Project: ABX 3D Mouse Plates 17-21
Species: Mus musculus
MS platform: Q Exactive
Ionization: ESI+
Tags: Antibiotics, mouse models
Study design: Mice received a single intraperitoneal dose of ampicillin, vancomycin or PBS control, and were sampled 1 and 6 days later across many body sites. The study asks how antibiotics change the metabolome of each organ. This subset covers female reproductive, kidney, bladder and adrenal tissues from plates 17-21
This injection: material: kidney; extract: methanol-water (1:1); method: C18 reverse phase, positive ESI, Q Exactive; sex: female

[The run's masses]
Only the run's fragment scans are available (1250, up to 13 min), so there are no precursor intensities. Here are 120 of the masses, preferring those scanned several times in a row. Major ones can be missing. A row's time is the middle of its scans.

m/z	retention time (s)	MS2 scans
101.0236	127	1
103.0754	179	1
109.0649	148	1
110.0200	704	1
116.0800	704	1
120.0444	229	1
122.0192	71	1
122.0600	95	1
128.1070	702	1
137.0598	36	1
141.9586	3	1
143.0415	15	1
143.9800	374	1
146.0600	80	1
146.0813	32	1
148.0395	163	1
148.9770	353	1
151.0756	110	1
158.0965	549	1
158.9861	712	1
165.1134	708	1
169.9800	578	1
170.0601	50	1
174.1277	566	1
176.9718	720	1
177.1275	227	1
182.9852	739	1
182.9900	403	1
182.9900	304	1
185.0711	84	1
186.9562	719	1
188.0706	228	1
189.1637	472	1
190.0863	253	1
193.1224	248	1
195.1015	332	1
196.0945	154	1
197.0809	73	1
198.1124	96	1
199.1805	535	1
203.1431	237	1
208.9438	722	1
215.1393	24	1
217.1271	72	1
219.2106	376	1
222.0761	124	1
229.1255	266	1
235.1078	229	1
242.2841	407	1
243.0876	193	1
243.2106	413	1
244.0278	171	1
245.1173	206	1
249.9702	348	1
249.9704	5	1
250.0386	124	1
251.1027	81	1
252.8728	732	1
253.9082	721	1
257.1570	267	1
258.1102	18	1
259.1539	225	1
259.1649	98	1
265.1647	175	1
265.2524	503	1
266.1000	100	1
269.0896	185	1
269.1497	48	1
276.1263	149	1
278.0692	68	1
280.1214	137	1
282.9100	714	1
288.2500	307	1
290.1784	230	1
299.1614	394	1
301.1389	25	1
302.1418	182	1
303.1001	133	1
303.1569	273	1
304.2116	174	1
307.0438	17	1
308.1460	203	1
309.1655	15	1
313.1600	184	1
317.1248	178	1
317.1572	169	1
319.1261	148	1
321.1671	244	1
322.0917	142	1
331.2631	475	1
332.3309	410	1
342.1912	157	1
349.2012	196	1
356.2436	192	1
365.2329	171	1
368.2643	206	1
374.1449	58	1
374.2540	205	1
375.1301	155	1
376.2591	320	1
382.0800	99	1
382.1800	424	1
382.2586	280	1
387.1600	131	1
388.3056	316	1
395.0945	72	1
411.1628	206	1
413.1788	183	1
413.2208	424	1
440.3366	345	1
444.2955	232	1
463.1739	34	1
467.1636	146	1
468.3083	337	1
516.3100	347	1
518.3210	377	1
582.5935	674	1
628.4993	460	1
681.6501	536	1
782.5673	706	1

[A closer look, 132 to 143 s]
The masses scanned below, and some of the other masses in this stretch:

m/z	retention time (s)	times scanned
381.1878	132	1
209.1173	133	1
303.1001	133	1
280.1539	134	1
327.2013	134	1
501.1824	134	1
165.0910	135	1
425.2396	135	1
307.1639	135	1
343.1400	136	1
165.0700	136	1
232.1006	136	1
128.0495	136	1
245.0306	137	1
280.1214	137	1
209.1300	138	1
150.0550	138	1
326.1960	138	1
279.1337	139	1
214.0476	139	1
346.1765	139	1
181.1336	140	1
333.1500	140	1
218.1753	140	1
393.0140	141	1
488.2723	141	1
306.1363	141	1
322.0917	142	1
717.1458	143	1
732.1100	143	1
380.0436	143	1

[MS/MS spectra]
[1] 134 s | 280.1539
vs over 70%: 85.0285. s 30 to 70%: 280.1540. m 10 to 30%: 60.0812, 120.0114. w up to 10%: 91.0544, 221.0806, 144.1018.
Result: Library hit: Phenylacetyl-carnitine; C15H22NO4; [M]+; C[N+](C)(C)CC(CC(=O)O)OC(=O)Cc1ccccc1.
Fragment ions: 280.1540: precursor; 221.0806: C12H13O4+ loss of C3H9N; 144.1018: C7H14NO2+ loss of C8H8O2; 91.0544: C7H7+ benzyl/tropylium; 85.0285: C4H5O2+ acylcarnitine marker; 60.0812: C3H10N+ protonated trimethylamine

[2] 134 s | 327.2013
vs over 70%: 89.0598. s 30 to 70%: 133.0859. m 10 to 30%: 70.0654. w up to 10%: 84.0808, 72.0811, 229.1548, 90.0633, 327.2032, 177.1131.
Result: By mass alone: 133.0859 C6H13O3+, 89.0598 C4H9O2+, 84.0808 C5H10N+, 70.0654 C4H8N+. Commonly read as 133.0859 (polyethylene glycol unit), 89.0598 (polyethylene glycol unit), 70.0654 (proline immonium), though other structures fit.

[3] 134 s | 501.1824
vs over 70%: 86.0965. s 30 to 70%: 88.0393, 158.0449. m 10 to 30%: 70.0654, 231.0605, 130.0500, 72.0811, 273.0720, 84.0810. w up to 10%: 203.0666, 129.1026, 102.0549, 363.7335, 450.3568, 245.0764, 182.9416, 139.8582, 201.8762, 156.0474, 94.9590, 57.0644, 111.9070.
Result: Tentative formulas, best first: C20H29N4O11+, score 0.11. By mass alone: 158.0449 C6H8NO4+, 130.0500 C5H8NO3+, 129.1026 C6H13N2O+, 102.0549 C4H8NO2+, 88.0393 C3H6NO2+, 86.0965 C5H12N+, 84.0810 C5H10N+, 72.0811 C4H10N+, 70.0654 C4H8N+. Commonly read as 86.0965 (leucine or isoleucine immonium), 70.0654 (proline immonium), though other structures fit.

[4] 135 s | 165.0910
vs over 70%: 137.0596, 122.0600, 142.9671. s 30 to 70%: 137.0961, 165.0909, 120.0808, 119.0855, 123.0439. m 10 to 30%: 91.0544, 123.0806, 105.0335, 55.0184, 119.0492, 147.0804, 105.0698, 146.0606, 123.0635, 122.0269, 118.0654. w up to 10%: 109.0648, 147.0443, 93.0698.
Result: Neutral losses: CO to 137.0961, C2H4 to 137.0596, C3H6 to 123.0439, CH2O2 to 119.0855. By mass alone: 137.0961 C9H13O+, 123.0806 C8H11O+, 123.0439 C7H7O2+, 122.0600 C7H8NO+, 120.0808 C8H10N+, 119.0855 C9H11+, 118.0654 C8H8N+, 109.0648 C7H9O+, 105.0698 C8H9+, 93.0698 C7H9+, 91.0544 C7H7+, 55.0184 C3H3O+. Commonly read as 120.0808 (phenylalanine immonium), 91.0544 (benzyl or tropylium), though other structures fit.

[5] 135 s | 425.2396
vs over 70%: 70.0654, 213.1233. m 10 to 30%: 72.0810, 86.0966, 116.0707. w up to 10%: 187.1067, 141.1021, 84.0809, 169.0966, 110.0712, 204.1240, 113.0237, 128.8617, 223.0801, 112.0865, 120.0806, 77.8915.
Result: The ion is C20H33N4O6+. (p = 0.99).
Fragment ions: 213.1233: C10H17N2O3+; 204.1240: C9H18NO4+; 169.0966: C8H13N2O2+; 141.1021: C7H13N2O+; 120.0806: C8H10N+; 116.0707: C5H10NO2+; 113.0237: C5H5O3+; 112.0865: C5H10N3+; 110.0712: C5H8N3+; 86.0966: C5H12N+; 84.0809: C5H10N+; 72.0810: C4H10N+; 70.0654: C4H8N+

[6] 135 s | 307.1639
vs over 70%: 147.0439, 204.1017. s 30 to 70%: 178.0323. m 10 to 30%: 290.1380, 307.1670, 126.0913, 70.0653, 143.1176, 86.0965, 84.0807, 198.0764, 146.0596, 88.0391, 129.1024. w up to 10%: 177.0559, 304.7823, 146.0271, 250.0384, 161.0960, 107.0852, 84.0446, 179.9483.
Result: Neutral losses: NH3 to 290.1380. By mass alone: 129.1024 C6H13N2O+, 126.0913 C7H12NO+, 107.0852 C8H11+, 88.0391 C3H6NO2+, 86.0965 C5H12N+, 84.0807 C5H10N+, 84.0446 C4H6NO+, 70.0653 C4H8N+. Commonly read as 86.0965 (leucine or isoleucine immonium), 84.0807 (lysine or pipecolate immonium), 70.0653 (proline immonium), though other structures fit.

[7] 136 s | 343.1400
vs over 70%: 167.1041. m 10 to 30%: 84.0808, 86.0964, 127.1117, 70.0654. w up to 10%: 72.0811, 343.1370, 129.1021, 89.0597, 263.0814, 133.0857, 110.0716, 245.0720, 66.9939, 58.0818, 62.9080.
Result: By mass alone: 129.1021 C6H13N2O+, 127.1117 C8H15O+, 89.0597 C4H9O2+, 86.0964 C5H12N+, 84.0808 C5H10N+, 72.0811 C4H10N+, 70.0654 C4H8N+. Commonly read as 86.0964 (leucine or isoleucine immonium), 84.0808 (lysine or pipecolate immonium), though other structures fit.

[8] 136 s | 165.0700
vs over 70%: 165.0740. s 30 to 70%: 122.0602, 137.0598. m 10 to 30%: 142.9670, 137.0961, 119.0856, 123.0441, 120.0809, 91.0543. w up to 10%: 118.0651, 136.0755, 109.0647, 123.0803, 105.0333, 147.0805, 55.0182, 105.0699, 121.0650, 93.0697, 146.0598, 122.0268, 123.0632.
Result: No annotation.

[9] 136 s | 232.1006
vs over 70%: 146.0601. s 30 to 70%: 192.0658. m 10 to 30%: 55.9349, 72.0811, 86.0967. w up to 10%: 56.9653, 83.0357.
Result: By mass alone: 86.0967 C5H12N+, 72.0811 C4H10N+.

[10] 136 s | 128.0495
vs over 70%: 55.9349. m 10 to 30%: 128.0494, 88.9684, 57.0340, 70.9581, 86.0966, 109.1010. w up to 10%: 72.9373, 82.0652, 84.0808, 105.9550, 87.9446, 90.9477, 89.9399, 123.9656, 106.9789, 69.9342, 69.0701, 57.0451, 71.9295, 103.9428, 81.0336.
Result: Best ion formula, uncertain: C9H6N+. This ion alone may not settle the call. Some main peaks are unassigned, so the spectrum may be mixed.

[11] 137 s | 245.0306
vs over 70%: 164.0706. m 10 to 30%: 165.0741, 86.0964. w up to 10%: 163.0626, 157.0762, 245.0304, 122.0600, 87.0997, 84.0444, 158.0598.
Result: No confident match or formula.

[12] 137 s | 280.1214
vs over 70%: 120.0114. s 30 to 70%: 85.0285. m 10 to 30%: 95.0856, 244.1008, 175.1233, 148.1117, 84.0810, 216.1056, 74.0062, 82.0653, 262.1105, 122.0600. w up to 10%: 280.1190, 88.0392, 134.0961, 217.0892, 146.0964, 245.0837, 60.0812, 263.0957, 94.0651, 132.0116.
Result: C11H22NO5S+; most likely C11H21NO5S as [M+H]+. No structure assigned. (p = 0.75).
Ranked candidates for C11H21NO5S [M+H]+: 15% CCCCCC(O)C(SCC(N)C(=O)O)C(=O)O (in silico); 85% other
Fragment ions: 280.1190: precursor; 262.1105: C11H20NO4S+ loss of H2O; 244.1008: C11H18NO3S+ loss of 2 H2O; 217.0892: C10H17O3S+ loss of CH5NO2; 216.1056: C10H18NO2S+ loss of CH2O2 + H2O; 148.1117: C10H14N+; 146.0964: C10H12N+; 134.0961: C9H12N+; 122.0600: C7H8NO+; 120.0114: C3H6NO2S+ loss of C8H16O3; 95.0856: C7H11+ loss of C4H11NO5S; 88.0392: C3H6NO2+ loss of C8H16O3S; 85.0285: C4H5O2+ loss of C7H17NO3S; 84.0810: C5H10N+ loss of C6H12O5S; 82.0653: C5H8N+ loss of C6H14O5S; 74.0062: C2H4NS+

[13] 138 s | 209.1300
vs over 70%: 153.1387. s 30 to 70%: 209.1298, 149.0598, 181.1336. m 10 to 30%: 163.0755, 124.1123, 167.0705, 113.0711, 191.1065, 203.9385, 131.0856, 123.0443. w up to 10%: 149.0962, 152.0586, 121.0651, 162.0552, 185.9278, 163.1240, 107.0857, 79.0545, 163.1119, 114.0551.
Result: By mass alone: 153.1387 C9H17N2+, 149.0962 C10H13O+, 131.0856 C10H11+, 124.1123 C8H14N+, 123.0443 C7H7O2+, 121.0651 C8H9O+, 113.0711 C5H9N2O+.

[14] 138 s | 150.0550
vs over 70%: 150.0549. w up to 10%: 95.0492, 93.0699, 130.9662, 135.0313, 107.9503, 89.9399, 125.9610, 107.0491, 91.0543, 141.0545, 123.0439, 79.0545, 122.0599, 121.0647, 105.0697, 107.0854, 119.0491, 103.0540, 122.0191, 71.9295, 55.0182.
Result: C8H8NO2+; most likely C8H7NO2 as [M+H]+. No structure assigned.

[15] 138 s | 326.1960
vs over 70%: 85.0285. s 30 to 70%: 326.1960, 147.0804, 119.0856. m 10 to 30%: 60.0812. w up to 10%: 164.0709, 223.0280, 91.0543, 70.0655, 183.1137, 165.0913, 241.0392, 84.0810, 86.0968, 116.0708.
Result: Level 3: CAR 10:3;O | C17H27NO5 | [M+H]+.
Fragment ions: 326.1960: precursor; 165.0913: C10H13O2+ loss of C7H15NO3; 164.0709: C9H10NO2+ loss of C8H18O3; 147.0804: C10H11O+ loss of C7H17NO4; 119.0856: C9H11+; 91.0543: C7H7+; 85.0285: C4H5O2+; 70.0655: C4H8N+; 60.0812: C3H10N+

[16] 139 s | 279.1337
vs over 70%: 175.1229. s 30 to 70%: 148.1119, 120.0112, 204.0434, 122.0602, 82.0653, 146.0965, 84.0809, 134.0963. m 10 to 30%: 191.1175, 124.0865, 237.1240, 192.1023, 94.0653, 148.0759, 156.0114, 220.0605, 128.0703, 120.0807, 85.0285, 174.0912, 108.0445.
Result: Best ion formula, uncertain: C14H19N2O4+. (p = 0.52).
Fragment ions: 237.1240: C12H17N2O3+ loss of C2H2O; 220.0605: C11H10NO4+ loss of C3H9N; 192.1023: C11H14NO2+ loss of C3H5NO2; 191.1175: C11H15N2O+ loss of C3H4O3; 175.1229: C11H15N2+ loss of C3H4O4; 174.0912: C11H12NO+ loss of C3H7NO3; 148.1119: C10H14N+ loss of C4H5NO4; 148.0759: C9H10NO+ loss of C5H9NO3; 146.0965: C10H12N+ loss of C4H7NO4; 134.0963: C9H12N+ loss of C5H7NO4; 128.0703: C6H10NO2+ loss of C8H9NO2; 122.0602: C7H8NO+ loss of C7H11NO3; 120.0807: C8H10N+ loss of C6H9NO4; 108.0445: C6H6NO+ loss of C8H13NO3; 94.0653: C6H8N+ loss of C8H11NO4; 85.0285: C4H5O2+ loss of C10H14N2O2; 84.0809: C5H10N+ loss of C9H9NO4; 82.0653: C5H8N+ loss of C9H11NO4

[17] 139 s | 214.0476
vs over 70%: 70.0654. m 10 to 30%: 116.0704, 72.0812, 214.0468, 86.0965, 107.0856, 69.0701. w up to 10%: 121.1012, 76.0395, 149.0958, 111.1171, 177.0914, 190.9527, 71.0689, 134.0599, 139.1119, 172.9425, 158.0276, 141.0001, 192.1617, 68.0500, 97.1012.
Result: Best ion formula, uncertain: C10H9NNaO3+. This ion alone may not settle the call.

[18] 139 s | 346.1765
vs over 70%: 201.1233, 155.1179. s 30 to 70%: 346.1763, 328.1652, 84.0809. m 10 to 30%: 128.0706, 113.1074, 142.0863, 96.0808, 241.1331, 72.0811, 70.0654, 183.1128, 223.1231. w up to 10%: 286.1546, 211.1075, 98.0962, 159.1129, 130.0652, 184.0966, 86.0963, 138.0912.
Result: Best ion formula, uncertain: C18H24N3O4+. (p = 0.70).
Ranked candidates for C18H23N3O4 [M+H]+: 16% CC(=O)NC(CCCCNCC(=O)c1c[nH]c2ccccc12)C(=O)O (in silico); 84% other
Fragment ions: 346.1763: precursor; 328.1652: C18H22N3O3+ loss of H2O; 286.1546: C16H20N3O2+ loss of C2H4O2; 241.1331: C15H17N2O+ loss of C3H7NO3; 223.1231: C15H15N2+ loss of C3H9NO4; 211.1075: C10H15N2O3+ loss of C8H9NO; 201.1233: C9H17N2O3+ loss of C9H7NO; 184.0966: C9H14NO3+ loss of C9H10N2O; 183.1128: C9H15N2O2+ loss of C9H9NO2; 159.1129: C7H15N2O2+ loss of C11H9NO2; 155.1179: C8H15N2O+ loss of C10H9NO3; 142.0863: C7H12NO2+; 138.0912: C8H12NO+; 130.0652: C9H8N+; 128.0706: C6H10NO2+; 113.1074: C6H13N2+; 98.0962: C6H12N+; 96.0808: C6H10N+; 86.0963: C5H12N+; 84.0809: C5H10N+; 72.0811: C4H10N+; 70.0654: C4H8N+

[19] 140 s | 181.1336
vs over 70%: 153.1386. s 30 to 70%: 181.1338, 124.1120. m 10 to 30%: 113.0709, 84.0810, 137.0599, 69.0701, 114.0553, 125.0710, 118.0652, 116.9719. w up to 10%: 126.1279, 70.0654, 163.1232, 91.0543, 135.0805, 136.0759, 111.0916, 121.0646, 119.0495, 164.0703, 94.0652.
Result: The ion is C10H17N2O+. (p = 1.00).
Fragment ions: 181.1338: precursor; 163.1232: C10H15N2+ loss of H2O; 153.1386: C9H17N2+ loss of CO; 136.0759: C8H10NO+ loss of C2H7N; 135.0805: C9H11O+ loss of CH6N2; 126.1279: C8H16N+ loss of C2HNO; 125.0710: C6H9N2O+ loss of C4H8; 124.1120: C8H14N+ loss of C2H3NO; 121.0646: C8H9O+ loss of C2H8N2; 118.0652: C8H8N+; 113.0709: C5H9N2O+ loss of C5H8; 111.0916: C6H11N2+ loss of C4H6O; 94.0652: C6H8N+ loss of C4H9NO; 91.0543: C7H7+ loss of C3H10N2O; 84.0810: C5H10N+ loss of C5H7NO; 70.0654: C4H8N+ loss of C6H9NO; 69.0701: C5H9+ loss of C5H8N2O

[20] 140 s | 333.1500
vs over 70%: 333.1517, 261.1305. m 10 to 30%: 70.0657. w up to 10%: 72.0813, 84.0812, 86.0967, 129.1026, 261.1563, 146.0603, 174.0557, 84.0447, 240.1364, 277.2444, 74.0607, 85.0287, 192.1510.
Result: By mass alone: 129.1026 C6H13N2O+, 86.0967 C5H12N+, 84.0812 C5H10N+, 72.0813 C4H10N+, 70.0657 C4H8N+.

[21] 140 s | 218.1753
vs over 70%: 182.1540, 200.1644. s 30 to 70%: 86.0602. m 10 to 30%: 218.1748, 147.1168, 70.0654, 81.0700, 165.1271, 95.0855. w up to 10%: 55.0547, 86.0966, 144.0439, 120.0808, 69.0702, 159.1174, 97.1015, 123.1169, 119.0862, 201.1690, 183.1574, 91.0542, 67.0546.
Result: C11H24NO3+; most likely C11H23NO3 as [M+H]+. No structure assigned. (p = 0.93).
Ranked candidates for C11H23NO3 [M+H]+: 19% 11-amino-10-hydroxyundecanoic acid, NCC(O)CCCCCCCCC(=O)O; 81% other
Fragment ions: 218.1748: precursor; 200.1644: C11H22NO2+ loss of H2O; 182.1540: C11H20NO+ loss of 2 H2O; 165.1271: C11H17O+ loss of 2 H2O + NH3; 147.1168: C11H15+; 120.0808: C8H10N+; 97.1015: C7H13+ loss of C4H11NO3; 95.0855: C7H11+; 86.0966: C5H12N+ loss of C6H12O3; 86.0602: C4H8NO+ loss of C7H16O2; 81.0700: C6H9+; 70.0654: C4H8N+ loss of C7H16O3; 69.0702: C5H9+ loss of C6H15NO3; 55.0547: C4H7+ loss of C7H17NO3

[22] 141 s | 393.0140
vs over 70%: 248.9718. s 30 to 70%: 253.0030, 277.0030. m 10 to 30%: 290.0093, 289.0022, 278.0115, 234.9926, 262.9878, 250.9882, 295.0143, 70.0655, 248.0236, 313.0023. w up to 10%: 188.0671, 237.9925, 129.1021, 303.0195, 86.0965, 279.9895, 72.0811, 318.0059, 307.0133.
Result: By mass alone: 129.1021 C6H13N2O+, 86.0965 C5H12N+, 70.0655 C4H8N+.

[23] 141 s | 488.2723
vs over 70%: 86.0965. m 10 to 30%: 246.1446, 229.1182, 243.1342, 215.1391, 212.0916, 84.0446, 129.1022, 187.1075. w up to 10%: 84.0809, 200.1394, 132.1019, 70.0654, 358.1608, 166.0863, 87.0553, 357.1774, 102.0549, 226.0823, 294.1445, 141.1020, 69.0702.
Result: C21H38N5O8+; most likely C21H37N5O8 as [M+H]+. No structure assigned. (p = 0.98).
Fragment ions: 358.1608: C15H24N3O7+ loss of C6H14N2O; 357.1774: C15H25N4O6+ loss of C6H13NO2; 294.1445: C14H20N3O4+ loss of C7H18N2O4; 246.1446: C10H20N3O4+; 243.1342: C11H19N2O4+; 229.1182: C10H17N2O4+; 226.0823: C9H12N3O4+; 215.1391: C10H19N2O3+; 212.0916: C10H14NO4+; 200.1394: C9H18N3O2+; 187.1075: C8H15N2O3+; 166.0863: C9H12NO2+; 141.1020: C7H13N2O+; 132.1019: C6H14NO2+; 129.1022: C6H13N2O+; 102.0549: C4H8NO2+; 87.0553: C3H7N2O+; 86.0965: C5H12N+; 84.0809: C5H10N+; 84.0446: C4H6NO+; 70.0654: C4H8N+

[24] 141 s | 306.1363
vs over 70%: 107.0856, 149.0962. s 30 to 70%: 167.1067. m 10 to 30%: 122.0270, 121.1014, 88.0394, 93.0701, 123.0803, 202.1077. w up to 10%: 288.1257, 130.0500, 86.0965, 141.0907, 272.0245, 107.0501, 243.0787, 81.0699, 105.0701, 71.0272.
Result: C13H24NO5S+; most likely C13H23NO5S as [M+H]+. No structure assigned. (p = 0.90). Class: Carboxylic acids and derivatives.
Fragment ions: 288.1257: C13H22NO4S+ loss of H2O; 202.1077: C9H16NO4+ loss of C4H8OS; 167.1067: C10H15O2+ loss of C3H9NO3S; 149.0962: C10H13O+; 141.0907: C8H13O2+ loss of C5H11NO3S; 130.0500: C5H8NO3+ loss of C8H16O2S; 123.0803: C8H11O+ loss of C5H13NO4S; 122.0270: C3H8NO2S+ loss of C10H16O3; 121.1014: C9H13+ loss of C4H11NO5S; 107.0856: C8H11+ loss of C5H13NO5S; 107.0501: C7H7O+; 105.0701: C8H9+; 93.0701: C7H9+; 88.0394: C3H6NO2+; 86.0965: C5H12N+; 81.0699: C6H9+

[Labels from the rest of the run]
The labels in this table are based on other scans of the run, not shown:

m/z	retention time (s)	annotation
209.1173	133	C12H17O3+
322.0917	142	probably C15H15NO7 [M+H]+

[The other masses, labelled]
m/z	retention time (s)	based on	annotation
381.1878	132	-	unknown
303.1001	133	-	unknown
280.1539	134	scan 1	putatively Phenylacetyl-carnitine, C15H22NO4 [M]+
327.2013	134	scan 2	unknown
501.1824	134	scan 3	unknown
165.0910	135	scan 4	unknown
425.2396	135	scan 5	C20H33N4O6+
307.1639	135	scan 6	unknown
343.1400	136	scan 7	unknown
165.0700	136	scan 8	unknown
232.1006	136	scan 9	unknown
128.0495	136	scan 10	tentatively C9H6N+ (the spectrum may be mixed)
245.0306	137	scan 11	unknown
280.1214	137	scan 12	probably C11H21NO5S [M+H]+
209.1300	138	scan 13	unknown
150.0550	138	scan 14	probably C8H7NO2 [M+H]+
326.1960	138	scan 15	CAR 10:3;O, C17H27NO5 [M+H]+
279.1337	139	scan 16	tentatively C14H19N2O4+
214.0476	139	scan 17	tentatively C10H9NNaO3+
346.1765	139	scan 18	tentatively C18H24N3O4+
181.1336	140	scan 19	C10H17N2O+
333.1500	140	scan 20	unknown
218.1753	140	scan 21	probably C11H23NO3 [M+H]+
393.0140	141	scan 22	unknown
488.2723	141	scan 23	probably C21H37N5O8 [M+H]+
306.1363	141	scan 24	probably C13H23NO5S [M+H]+
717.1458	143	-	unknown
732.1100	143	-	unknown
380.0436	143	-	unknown